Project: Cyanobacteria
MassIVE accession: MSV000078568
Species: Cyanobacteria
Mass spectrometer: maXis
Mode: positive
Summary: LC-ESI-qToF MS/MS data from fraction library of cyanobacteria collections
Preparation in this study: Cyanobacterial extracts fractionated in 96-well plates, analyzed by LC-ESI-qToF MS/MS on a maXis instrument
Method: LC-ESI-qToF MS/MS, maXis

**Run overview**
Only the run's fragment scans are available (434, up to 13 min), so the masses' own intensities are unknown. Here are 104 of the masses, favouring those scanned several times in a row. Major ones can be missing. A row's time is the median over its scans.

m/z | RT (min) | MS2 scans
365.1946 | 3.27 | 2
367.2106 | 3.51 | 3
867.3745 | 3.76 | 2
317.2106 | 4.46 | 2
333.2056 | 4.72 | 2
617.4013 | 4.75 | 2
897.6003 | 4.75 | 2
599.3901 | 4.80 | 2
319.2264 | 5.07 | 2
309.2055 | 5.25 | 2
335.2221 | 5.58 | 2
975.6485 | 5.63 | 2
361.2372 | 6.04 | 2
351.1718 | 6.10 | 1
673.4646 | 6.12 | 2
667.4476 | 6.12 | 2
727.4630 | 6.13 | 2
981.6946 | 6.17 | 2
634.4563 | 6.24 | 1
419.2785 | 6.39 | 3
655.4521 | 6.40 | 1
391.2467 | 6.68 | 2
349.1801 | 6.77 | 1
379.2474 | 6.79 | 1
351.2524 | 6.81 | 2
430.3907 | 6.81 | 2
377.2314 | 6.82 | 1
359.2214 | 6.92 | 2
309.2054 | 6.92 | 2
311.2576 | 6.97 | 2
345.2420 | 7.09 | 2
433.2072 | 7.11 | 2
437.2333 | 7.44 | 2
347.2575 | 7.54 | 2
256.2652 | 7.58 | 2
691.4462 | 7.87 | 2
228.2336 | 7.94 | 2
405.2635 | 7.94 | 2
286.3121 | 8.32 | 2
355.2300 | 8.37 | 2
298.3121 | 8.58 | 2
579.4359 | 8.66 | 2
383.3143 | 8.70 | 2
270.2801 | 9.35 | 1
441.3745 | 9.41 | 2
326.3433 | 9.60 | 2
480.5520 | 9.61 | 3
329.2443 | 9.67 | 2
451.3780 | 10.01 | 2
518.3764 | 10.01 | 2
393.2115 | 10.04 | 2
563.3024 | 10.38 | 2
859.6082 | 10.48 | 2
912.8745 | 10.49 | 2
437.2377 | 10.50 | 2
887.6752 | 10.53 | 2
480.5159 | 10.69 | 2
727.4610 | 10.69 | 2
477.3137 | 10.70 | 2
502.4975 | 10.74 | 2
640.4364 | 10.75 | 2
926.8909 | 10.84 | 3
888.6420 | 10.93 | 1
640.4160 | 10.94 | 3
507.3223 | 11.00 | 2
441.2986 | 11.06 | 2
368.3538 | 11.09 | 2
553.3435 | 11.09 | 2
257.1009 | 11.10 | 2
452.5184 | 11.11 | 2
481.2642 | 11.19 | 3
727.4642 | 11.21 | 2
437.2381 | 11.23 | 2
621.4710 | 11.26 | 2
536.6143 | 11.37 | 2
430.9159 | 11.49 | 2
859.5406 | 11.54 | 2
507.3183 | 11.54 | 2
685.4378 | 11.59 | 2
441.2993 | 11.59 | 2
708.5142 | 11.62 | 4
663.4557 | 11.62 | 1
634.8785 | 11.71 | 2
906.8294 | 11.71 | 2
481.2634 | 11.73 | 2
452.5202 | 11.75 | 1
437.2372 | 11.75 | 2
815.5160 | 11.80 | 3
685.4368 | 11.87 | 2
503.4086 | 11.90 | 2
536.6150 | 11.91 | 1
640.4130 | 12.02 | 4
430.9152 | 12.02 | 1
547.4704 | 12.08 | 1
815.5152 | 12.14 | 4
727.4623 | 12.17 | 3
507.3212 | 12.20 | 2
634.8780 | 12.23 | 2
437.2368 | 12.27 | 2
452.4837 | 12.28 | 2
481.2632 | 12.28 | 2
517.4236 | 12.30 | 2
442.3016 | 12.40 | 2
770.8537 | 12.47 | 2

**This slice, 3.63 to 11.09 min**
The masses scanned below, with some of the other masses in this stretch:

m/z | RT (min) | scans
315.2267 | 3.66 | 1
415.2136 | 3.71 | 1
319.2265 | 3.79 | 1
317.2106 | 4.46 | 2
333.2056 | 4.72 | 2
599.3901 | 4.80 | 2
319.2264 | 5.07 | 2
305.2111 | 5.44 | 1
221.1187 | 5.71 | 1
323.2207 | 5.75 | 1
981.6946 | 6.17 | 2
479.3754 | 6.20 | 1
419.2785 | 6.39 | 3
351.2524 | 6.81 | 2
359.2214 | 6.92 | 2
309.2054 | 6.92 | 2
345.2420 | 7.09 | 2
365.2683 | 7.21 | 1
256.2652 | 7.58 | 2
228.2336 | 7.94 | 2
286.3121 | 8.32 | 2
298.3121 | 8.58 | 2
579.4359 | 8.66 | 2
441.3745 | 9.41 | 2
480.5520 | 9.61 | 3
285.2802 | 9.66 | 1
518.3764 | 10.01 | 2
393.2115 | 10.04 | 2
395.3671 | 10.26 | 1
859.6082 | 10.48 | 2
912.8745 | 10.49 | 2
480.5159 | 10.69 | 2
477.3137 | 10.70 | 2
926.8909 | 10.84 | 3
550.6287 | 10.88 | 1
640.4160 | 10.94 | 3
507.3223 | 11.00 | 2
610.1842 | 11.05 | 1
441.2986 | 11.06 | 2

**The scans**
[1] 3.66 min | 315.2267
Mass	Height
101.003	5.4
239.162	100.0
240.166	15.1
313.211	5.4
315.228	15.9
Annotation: Tentatively Edetol, CC(O)CN(CCN(CC(C)O)CC(C)O)CC(C)O (C14H32N2O4, [M+Na]+). This ion alone may not settle the call. (p = 0.53).
Peak formulas, by exact mass: m/z 315.228 precursor; m/z 239.162 C12H24NaO3+ (C2H8N2O lost)

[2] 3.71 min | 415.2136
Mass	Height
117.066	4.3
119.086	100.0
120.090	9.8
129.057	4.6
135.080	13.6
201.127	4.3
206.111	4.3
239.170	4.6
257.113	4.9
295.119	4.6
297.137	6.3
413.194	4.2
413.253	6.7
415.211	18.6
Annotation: Tentative composition C24H31O6+. (p = 0.81).
Peak formulas, by exact mass: m/z 415.211 precursor; m/z 295.119 C15H19O6+ (C9H12 lost); m/z 201.127 C14H17O+; m/z 135.080 C9H11O+; m/z 119.086 C9H11+

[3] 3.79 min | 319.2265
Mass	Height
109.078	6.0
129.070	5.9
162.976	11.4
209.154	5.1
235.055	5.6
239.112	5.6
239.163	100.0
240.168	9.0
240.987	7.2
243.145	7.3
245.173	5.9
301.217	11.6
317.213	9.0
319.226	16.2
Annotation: Tentative composition C20H31O3+. (p = 0.85).
Peak formulas, by exact mass: m/z 319.226 precursor; m/z 301.217 C20H29O2+ (H2O lost); m/z 239.163 C14H23O3+ (C6H8 lost); m/z 209.154 C13H21O2+ (C7H10O lost); m/z 129.070 C10H9+ (C10H22O3 lost)

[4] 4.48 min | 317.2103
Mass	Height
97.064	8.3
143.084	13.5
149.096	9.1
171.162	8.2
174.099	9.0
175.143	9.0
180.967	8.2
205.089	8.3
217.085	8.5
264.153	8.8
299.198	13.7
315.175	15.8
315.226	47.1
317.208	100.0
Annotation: Tentative composition C20H29O3+. A better scan would help confirm this.

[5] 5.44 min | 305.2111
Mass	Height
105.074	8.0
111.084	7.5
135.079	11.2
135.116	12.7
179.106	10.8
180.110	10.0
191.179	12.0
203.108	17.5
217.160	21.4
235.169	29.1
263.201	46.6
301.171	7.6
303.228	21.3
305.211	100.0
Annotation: Tentative composition C19H29O3+. (p = 0.81).
Peak formulas, by exact mass: m/z 305.211 precursor; m/z 263.201 C17H27O2+ (C2H2O lost); m/z 235.169 C15H23O2+ (C4H6O lost); m/z 217.160 C15H21O+ (C4H8O2 lost); m/z 203.108 C13H15O2+ (C6H14O lost); m/z 191.179 C14H23+ (C5H6O3 lost); m/z 179.106 C11H15O2+ (C8H14O lost); m/z 135.116 C10H15+ (C9H14O3 lost); m/z 135.079 C9H11O+ (C10H18O2 lost)

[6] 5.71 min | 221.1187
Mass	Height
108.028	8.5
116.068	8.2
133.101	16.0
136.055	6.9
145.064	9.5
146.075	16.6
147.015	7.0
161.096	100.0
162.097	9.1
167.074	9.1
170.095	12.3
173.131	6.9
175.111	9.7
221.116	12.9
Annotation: Tentative composition C13H17O3+. (p = 0.80).
Peak formulas, by exact mass: m/z 175.111 C12H15O+ (CH2O2 lost); m/z 161.096 C11H13O+ (C2H4O2 lost); m/z 145.064 C10H9O+ (C3H8O2 lost); m/z 133.101 C10H13+ (C3H4O3 lost)

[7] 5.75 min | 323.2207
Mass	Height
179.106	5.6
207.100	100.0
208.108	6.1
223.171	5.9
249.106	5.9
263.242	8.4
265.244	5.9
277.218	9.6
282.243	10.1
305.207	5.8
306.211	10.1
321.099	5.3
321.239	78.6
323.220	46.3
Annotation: Tentative composition C19H31O4+. (p = 0.57).
Chance of each structure for C19H30O4 [M+H]+: 3-ethylpentan-3-yl 2,4-dimethoxy-6-propan-2-ylbenzoate, CCC(CC)(CC)OC(=O)c1c(OC)cc(OC)cc1C(C)C, p=0.13; not listed, p=0.87
Peak formulas, by exact mass: m/z 323.220 precursor; m/z 277.218 C18H29O2+ (CH2O2 lost); m/z 223.171 C14H23O2+ (C5H8O2 lost); m/z 207.100 C12H15O3+ (C7H16O lost); m/z 179.106 C11H15O2+ (C8H16O2 lost)

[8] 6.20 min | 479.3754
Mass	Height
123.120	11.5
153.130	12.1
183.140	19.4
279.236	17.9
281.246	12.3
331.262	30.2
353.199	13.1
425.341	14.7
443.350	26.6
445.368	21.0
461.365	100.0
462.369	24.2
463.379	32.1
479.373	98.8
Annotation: Tentative composition C29H51O5+.

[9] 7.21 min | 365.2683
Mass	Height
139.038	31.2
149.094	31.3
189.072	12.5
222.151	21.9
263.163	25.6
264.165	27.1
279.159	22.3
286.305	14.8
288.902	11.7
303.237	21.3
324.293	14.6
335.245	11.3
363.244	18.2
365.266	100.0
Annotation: Tentative composition C22H37O4+. A better scan would help confirm this.

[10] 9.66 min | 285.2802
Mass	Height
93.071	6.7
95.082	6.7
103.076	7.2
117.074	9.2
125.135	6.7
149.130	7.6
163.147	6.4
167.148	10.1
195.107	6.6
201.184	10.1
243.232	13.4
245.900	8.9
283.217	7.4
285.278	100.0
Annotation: Tentative composition C18H37O2+.

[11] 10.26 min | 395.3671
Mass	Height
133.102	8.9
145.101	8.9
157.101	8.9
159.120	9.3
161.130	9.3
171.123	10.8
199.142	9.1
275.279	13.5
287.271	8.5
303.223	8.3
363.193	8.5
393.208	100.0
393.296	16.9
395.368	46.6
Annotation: Tentative composition C29H47+. A better scan would help confirm this. Some main peaks are unassigned, so the spectrum may be mixed.

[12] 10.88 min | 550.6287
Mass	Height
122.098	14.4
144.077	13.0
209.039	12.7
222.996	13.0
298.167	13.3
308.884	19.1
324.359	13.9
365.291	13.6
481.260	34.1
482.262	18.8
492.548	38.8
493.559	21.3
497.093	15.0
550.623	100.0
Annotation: Tentative composition C38H80N+. Some main peaks are unassigned, so the spectrum may be mixed.

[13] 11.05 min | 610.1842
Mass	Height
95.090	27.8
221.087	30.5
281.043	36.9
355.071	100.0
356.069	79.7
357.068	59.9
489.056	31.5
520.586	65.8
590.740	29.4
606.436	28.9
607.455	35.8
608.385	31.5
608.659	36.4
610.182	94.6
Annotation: Tentative composition C27H32NO15+. A better scan would help confirm this. (p = 0.61).
Peak formulas, by exact mass: m/z 610.182 precursor; m/z 357.068 C11H17O13+; m/z 356.069 C7H18NO15+; m/z 281.043 C16H9O5+

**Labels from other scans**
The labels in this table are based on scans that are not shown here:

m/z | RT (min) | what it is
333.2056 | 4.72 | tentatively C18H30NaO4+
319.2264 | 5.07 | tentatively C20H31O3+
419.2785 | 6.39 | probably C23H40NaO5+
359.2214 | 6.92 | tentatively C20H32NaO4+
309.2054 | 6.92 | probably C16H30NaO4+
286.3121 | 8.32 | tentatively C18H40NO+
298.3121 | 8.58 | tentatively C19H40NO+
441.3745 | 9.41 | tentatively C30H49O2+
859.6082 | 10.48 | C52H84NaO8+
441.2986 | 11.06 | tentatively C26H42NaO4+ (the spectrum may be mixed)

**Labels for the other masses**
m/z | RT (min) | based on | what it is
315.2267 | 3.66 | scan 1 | tentatively Edetol, C14H32N2O4 [M+Na]+, usually a lab contaminant
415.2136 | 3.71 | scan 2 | tentatively C24H31O6+
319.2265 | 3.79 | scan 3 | tentatively C20H31O3+
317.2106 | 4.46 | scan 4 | tentatively C20H29O3+
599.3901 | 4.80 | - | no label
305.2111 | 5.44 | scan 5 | tentatively C19H29O3+
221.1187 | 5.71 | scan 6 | tentatively C13H17O3+
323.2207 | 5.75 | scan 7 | tentatively C19H31O4+
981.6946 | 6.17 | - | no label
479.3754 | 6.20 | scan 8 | tentatively C29H51O5+
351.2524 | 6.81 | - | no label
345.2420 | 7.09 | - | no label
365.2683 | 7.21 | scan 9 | tentatively C22H37O4+
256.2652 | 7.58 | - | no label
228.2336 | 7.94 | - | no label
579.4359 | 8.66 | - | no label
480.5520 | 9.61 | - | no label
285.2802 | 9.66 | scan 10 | tentatively C18H37O2+
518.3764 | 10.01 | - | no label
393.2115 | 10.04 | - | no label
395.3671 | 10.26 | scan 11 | tentatively C29H47+ (the spectrum may be mixed)
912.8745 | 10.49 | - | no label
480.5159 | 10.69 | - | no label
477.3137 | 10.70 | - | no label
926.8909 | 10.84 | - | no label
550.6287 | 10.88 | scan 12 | tentatively C38H80N+ (the spectrum may be mixed)
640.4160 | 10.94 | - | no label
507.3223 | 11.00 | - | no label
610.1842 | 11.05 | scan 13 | tentatively C27H32NO15+